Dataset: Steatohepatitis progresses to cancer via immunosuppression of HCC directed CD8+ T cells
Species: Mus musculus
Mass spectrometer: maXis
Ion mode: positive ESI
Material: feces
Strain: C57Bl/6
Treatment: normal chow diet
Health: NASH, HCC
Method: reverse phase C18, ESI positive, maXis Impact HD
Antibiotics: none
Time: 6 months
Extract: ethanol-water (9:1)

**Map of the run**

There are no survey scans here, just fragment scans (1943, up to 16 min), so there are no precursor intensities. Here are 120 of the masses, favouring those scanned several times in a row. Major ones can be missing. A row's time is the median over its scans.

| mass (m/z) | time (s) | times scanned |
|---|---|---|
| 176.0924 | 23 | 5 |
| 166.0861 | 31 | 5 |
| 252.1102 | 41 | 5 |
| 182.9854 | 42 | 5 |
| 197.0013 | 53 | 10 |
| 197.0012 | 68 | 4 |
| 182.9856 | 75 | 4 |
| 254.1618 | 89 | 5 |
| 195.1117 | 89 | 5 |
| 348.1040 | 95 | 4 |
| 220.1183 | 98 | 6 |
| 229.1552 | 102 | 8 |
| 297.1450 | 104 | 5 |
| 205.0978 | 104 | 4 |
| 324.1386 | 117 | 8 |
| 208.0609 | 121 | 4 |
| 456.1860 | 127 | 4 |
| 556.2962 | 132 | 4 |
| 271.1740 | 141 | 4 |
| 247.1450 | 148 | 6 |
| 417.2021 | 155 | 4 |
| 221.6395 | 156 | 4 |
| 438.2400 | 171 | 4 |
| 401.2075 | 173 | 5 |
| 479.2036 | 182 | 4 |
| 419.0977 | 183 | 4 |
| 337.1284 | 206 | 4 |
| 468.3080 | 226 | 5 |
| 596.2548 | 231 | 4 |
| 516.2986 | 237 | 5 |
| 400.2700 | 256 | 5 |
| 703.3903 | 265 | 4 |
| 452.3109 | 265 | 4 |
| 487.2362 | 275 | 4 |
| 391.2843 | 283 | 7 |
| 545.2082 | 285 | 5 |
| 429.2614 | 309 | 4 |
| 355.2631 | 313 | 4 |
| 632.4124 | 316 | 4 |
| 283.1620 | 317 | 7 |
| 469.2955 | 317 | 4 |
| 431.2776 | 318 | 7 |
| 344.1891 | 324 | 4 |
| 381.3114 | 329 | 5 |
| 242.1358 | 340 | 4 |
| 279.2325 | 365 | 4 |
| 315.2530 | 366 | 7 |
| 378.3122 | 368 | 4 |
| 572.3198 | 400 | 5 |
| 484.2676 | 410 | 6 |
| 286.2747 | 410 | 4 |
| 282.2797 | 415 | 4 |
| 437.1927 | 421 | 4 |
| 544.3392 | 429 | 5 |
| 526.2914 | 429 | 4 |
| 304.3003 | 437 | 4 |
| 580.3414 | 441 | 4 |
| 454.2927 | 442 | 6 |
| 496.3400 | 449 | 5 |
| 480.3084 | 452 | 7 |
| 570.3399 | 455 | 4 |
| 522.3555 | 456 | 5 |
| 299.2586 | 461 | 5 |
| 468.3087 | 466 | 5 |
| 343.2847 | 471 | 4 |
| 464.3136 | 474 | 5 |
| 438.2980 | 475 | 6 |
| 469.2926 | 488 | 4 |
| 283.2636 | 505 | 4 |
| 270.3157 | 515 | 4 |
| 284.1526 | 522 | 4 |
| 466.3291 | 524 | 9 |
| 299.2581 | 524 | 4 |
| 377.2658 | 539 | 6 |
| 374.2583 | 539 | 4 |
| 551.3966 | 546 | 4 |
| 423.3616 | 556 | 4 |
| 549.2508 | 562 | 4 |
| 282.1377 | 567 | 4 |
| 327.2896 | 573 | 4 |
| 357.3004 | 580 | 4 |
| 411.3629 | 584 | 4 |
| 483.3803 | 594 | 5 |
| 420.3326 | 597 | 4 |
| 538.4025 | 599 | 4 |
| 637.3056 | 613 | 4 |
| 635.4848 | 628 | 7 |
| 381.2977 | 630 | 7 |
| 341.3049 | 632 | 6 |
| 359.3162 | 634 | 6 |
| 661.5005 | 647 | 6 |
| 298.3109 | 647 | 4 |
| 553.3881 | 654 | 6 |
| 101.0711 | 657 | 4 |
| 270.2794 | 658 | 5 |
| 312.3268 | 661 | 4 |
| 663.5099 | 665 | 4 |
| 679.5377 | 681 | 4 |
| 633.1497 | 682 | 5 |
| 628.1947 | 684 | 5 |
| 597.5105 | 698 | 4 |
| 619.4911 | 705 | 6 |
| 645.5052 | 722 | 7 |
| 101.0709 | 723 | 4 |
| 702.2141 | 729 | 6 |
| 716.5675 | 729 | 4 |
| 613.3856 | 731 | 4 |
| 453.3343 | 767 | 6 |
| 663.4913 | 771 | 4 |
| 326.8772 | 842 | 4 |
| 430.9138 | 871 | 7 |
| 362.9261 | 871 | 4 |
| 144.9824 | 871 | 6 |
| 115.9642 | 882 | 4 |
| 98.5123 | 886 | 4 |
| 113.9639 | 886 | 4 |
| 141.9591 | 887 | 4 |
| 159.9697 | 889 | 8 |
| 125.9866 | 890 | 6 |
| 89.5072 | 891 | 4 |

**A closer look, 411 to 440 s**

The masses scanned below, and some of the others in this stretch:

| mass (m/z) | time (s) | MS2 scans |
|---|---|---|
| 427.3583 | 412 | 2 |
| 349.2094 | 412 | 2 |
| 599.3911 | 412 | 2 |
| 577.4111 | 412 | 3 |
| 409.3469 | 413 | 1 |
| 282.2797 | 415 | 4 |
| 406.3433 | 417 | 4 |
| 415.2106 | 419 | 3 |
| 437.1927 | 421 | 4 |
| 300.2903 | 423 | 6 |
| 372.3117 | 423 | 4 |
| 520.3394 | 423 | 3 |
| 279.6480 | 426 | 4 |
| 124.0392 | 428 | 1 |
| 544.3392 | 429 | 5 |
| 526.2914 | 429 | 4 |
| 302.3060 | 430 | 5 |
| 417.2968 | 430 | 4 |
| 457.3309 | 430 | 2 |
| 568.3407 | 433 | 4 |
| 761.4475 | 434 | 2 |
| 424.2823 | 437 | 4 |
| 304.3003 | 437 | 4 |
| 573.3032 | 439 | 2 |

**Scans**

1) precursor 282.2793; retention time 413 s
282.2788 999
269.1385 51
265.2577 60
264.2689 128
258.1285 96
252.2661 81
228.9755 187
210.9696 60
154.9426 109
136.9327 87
Ion formula probably C18H36NO+.

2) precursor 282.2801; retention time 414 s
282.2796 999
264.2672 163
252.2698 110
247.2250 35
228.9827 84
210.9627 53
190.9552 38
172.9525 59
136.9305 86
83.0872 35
Ion formula probably C18H36NO+.

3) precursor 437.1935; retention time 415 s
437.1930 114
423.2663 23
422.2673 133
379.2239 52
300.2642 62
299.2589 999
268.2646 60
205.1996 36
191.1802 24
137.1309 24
Ion formula probably C24H30NaO6+. Another ion of the same compound would help confirm this. Some main peaks are unassigned, so the spectrum may be mixed.

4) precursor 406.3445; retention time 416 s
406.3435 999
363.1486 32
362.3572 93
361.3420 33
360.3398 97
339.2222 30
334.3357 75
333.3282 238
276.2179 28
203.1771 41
Ion C24H44N3O2+, likely [M+H]+ of C24H43N3O2; structure open. This scan alone may not settle the call. (p = 0.72).
Fragment ions: 406.3435 C24H44N3O2+ (precursor); 360.3398 C23H42N3+ (loss of CH2O2); 333.3282 C22H41N2+ (loss of C2H3NO2)

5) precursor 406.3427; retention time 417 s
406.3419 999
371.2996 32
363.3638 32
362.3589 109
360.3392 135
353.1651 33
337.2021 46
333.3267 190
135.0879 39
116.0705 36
Ion formula probably C24H44N3O2+.

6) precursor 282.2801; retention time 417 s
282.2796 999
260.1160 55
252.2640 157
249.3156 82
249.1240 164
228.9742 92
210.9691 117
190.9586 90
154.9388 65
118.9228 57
The ion is C18H36NO+. This scan alone may not settle the call.

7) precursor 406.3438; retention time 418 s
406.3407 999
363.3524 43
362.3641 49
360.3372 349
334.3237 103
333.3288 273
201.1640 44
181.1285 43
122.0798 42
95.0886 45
Ion C24H44N3O2+, likely [M+H]+ of C24H43N3O2; structure open. This scan alone may not settle the call. (p = 0.73).
Fragment ions: 406.3407 C24H44N3O2+ (precursor); 360.3372 C23H42N3+ (loss of CH2O2); 334.3237 C21H40N3+ (loss of C3H4O2); 333.3288 C22H41N2+ (loss of C2H3NO2); 201.1640 C15H21+

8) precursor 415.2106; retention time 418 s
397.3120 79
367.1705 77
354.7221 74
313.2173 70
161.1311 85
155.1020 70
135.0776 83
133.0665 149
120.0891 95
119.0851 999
Ion C24H31O6+, likely [M+H]+ of C24H30O6; structure open. (p = 0.74).
Fragment ions: 313.2173 C21H29O2+; 161.1311 C12H17+; 119.0851 C9H11+

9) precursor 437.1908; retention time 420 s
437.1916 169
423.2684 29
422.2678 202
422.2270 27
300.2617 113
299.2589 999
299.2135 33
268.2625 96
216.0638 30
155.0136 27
Comes out with scan 8, and together they fit one molecule, C24H30O6, as [M+H]+ there and [M+Na]+ here. So this ion is probably C24H30NaO6+.

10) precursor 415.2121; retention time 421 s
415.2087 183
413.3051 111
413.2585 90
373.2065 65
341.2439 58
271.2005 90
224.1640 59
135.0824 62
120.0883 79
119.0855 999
Ion C24H31O6+, likely [M+H]+ of C24H30O6; structure open. (p = 0.79).
Fragment ions: 415.2087 C24H31O6+ (precursor); 119.0855 C9H11+

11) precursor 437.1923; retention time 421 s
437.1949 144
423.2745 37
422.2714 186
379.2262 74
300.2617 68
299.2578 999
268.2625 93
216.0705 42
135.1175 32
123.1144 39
Comes out with scan 8, and together they fit one molecule, C24H30O6, as [M+H]+ there and [M+Na]+ here. So this ion is probably C24H30NaO6+.

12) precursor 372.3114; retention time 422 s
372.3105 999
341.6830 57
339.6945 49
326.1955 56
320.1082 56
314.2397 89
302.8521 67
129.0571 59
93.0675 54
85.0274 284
The ion is C21H42NO4+. This scan alone may not settle the call.

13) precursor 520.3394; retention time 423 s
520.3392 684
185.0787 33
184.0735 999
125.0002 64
Ion C26H51NO7P+, likely [M+H]+ of C26H50NO7P; structure open. (p = 0.96). Likely class: Glycerophospholipids.
Fragment ions: 184.0735 C5H15NO4P+; 125.0002 C2H6O4P+

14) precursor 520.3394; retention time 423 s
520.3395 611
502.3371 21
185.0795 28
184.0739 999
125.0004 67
Likely the lipid LPC 18:2 (C26H50NO7P, [M+H]+). (p = 0.84).
Fragment ions: 520.3395 C26H51NO7P+ (precursor); 125.0004 C2H6O4P+

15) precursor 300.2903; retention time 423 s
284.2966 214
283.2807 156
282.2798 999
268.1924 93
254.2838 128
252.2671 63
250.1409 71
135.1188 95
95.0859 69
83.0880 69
Ion C18H38NO2+, likely [M+H]+ of C18H37NO2; structure open. (p = 0.83).
Fragment ions: 282.2798 C18H36NO+ (loss of H2O); 254.2838 C17H36N+ (loss of CH2O2); 252.2671 C17H34N+ (loss of CH4O2); 95.0859 C7H11+

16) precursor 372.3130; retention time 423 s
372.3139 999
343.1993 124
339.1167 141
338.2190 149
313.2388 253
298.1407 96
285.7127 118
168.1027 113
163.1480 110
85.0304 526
The ion is C21H42NO4+. This scan alone may not settle the call.

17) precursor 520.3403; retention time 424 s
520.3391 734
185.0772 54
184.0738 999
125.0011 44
Likely the lipid LPC 18:2 (C26H50NO7P, [M+H]+). (p = 0.84).
Fragment ions: 520.3391 C26H51NO7P+ (precursor); 125.0011 C2H6O4P+

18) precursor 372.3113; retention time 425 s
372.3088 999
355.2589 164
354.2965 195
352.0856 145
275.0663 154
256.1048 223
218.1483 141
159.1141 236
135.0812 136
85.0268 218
Ion formula probably C21H42NO4+. Some main peaks are unassigned, so the spectrum may be mixed.

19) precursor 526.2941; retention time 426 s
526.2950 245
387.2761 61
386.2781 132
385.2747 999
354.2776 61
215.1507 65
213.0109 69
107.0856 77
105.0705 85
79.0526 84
Ion formula probably C27H45NO7P+. (p = 0.82). Likely class: Glycerophospholipids.
Fragment ions: 526.2950 C27H45NO7P+ (precursor); 385.2747 C25H37O3+; 107.0856 C8H11+; 105.0705 C8H9+; 79.0526 C6H7+

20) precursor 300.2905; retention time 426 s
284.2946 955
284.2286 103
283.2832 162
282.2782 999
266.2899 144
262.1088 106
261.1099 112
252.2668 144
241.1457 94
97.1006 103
Ion C18H38NO2+, likely [M+H]+ of C18H37NO2; structure open.

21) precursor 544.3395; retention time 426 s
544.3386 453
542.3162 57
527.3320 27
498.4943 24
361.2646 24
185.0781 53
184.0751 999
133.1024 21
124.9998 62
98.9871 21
Tentatively the lipid LPC 20:4 (C28H50NO7P, [M+H]+). (p = 0.51).
Fragment ions: 544.3386 C28H51NO7P+ (precursor); 124.9998 C2H6O4P+

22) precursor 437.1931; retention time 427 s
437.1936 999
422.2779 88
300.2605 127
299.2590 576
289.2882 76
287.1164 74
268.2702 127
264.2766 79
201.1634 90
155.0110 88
Elutes with scan 8, and the two masses fit one molecule, C24H30O6, as [M+H]+ there and [M+Na]+ here. So this ion is probably C24H30NaO6+.

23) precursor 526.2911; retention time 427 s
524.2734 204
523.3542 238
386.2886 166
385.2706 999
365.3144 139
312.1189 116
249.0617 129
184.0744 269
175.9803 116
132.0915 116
The ion is C27H45NO7P+. This scan alone may not settle the call.

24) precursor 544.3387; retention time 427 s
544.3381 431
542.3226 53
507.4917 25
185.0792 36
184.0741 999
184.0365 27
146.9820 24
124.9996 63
Tentatively the lipid LPC 20:4 (C28H50NO7P, [M+H]+). (p = 0.51).
Fragment ions: 544.3381 C28H51NO7P+ (precursor); 124.9996 C2H6O4P+

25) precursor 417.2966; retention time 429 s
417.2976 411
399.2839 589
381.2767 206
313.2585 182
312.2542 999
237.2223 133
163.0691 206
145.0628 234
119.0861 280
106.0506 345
Ion C21H41N2O6+, likely [M+H]+ of C21H40N2O6; structure open. (p = 0.93). Likely class: Carboxylic acids and derivatives.
Possible structures for C21H40N2O6 [M+H]+ (probability): CCCCCCCCCCCCCC(O)CC(=O)NCC(=O)NC(CO)C(=O)O (in silico) 0.20; CC(C)CCCCCCCCCCC(O)CC(=O)NCC(=O)NC(CO)C(=O)O (in silico) 0.04; other 0.76
Fragment ions: 417.2976 C21H41N2O6+ (precursor); 399.2839 C21H39N2O5+ (loss of H2O); 381.2767 C21H37N2O4+ (loss of 2 H2O); 312.2542 C18H34NO3+; 237.2223 C16H29O+; 119.0861 C9H11+; 106.0506 C3H8NO3+

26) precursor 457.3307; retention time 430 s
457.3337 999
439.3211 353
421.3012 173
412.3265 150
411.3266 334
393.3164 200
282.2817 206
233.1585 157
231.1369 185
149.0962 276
The ion is C29H45O4+. (p = 0.93).
Fragment ions: 457.3337 C29H45O4+ (precursor); 439.3211 C29H43O3+ (loss of H2O); 411.3266 C28H43O2+ (loss of CH2O2); 393.3164 C28H41O+ (loss of CH2O2 + H2O); 231.1369 C15H19O2+; 149.0962 C10H13O+

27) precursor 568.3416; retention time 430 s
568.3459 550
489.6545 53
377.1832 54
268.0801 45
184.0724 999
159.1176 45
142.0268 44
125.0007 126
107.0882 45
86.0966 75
Tentatively the lipid LPC 22:6 (C30H50NO7P, [M+H]+). (p = 0.58).
Fragment ions: 568.3459 C30H51NO7P+ (precursor); 184.0724 C5H15NO4P+; 159.1176 C12H15+; 142.0268 C2H9NO4P+; 125.0007 C2H6O4P+; 86.0966 C5H12N+

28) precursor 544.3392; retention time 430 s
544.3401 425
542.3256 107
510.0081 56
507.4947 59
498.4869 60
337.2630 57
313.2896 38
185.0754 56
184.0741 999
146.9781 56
Ion formula probably C28H51NO7P+. (p = 0.59) Likely class: Glycerophospholipids.

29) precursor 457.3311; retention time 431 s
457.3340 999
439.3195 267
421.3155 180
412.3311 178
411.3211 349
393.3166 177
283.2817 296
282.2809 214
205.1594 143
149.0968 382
Ion C29H45O4+, likely [M+H]+ of C29H44O4; structure open. (p = 0.75).
Fragment ions: 457.3340 C29H45O4+ (precursor); 439.3195 C29H43O3+ (loss of H2O); 411.3211 C28H43O2+ (loss of CH2O2); 393.3166 C28H41O+ (loss of CH2O2 + H2O); 205.1594 C14H21O+; 149.0968 C10H13O+

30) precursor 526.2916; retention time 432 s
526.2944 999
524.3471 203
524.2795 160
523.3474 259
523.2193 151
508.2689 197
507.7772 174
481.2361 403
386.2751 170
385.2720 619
The ion is C27H45NO7P+. This scan alone may not settle the call.

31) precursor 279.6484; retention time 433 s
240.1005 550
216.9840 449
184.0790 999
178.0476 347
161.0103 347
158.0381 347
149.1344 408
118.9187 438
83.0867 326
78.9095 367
No confident match or formula.

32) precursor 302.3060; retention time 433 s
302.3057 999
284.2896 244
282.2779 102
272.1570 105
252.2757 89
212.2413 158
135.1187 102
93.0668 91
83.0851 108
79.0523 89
Ion formula probably C18H40NO2+.

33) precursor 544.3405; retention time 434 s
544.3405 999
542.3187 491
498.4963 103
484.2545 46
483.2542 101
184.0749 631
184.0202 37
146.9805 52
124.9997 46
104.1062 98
Tentatively the lipid LPC 20:4 (C28H50NO7P, [M+H]+). (p = 0.68).
Fragment ions: 544.3405 C28H51NO7P+ (precursor); 124.9997 C2H6O4P+; 104.1062 C5H14NO+

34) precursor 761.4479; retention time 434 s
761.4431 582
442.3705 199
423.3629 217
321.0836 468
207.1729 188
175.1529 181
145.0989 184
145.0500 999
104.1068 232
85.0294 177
Small ions: 104.1068 C5H14NO+, 85.0294 C4H5O2+. Commonly read as 104.1068 (choline), though other structures fit.

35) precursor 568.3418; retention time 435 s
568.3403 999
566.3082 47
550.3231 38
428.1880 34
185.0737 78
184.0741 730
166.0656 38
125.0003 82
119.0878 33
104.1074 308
Tentatively the lipid LPC 22:6 (C30H50NO7P, [M+H]+). (p = 0.61).
Fragment ions: 568.3403 C30H51NO7P+ (precursor); 550.3231 C30H49NO6P+ (loss of H2O); 166.0656 C12H8N+; 125.0003 C2H6O4P+; 104.1074 C5H14NO+

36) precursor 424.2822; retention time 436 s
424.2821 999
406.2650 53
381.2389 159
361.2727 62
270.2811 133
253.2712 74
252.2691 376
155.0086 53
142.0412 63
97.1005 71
Ion formula probably C20H43NO6P+. This scan alone may not settle the call. (p = 0.74).
Fragment ions: 424.2821 C20H43NO6P+ (precursor); 381.2389 C18H38O6P+ (loss of C2H5N); 270.2811 C17H36NO+; 252.2691 C17H34N+; 155.0086 C3H8O5P+; 97.1005 C7H13+

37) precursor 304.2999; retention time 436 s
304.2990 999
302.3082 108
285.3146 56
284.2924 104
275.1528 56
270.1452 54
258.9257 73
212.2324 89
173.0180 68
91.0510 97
The ion is C21H38N+. This scan alone may not settle the call.

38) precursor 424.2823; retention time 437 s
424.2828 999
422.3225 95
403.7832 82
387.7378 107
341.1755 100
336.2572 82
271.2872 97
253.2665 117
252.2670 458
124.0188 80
Ion formula probably C20H43NO6P+. This scan alone may not settle the call.

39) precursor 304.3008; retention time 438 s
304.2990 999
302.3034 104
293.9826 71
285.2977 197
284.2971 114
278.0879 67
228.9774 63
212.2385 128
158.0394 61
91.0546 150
The ion is C21H38N+. This scan alone may not settle the call.

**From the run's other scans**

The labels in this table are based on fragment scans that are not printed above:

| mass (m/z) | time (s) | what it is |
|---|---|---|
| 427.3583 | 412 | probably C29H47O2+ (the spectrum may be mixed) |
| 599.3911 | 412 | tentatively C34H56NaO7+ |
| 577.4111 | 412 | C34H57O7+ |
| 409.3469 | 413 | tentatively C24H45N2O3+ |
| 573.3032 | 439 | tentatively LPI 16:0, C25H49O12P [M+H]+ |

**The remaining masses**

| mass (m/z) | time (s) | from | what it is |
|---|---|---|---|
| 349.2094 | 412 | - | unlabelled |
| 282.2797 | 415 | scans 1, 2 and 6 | tentatively C18H36NO+ |
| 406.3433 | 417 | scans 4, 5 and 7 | probably C24H43N3O2 [M+H]+ |
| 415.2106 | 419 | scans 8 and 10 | probably C24H30O6 [M+H]+ |
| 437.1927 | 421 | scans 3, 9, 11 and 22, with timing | probably [M+Na]+ of the molecule that gives 415.2106 (C24H30O6) |
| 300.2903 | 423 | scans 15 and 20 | probably C18H37NO2 [M+H]+ |
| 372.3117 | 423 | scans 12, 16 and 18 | probably C21H42NO4+ |
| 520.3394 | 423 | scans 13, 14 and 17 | likely LPC 18:2, C26H50NO7P [M+H]+ |
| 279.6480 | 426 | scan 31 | unlabelled |
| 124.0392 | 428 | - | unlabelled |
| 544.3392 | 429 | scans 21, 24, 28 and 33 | tentatively LPC 20:4, C28H50NO7P [M+H]+ |
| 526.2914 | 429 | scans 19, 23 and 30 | tentatively C27H45NO7P+ |
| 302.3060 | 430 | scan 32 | tentatively C18H40NO2+ |
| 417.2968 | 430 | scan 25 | probably C21H40N2O6 [M+H]+ |
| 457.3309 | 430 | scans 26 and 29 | probably C29H44O4 [M+H]+ |
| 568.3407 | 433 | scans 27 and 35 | tentatively LPC 22:6, C30H50NO7P [M+H]+ |
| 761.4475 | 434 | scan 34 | unlabelled |
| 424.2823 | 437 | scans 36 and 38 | tentatively C20H43NO6P+ |
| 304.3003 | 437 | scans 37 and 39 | probably C21H38N+ |

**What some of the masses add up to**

- At 419 s, 2 masses probably come from one molecule, C24H30O6: 415.2106 [M+H]+ and 437.1927 [M+Na]+.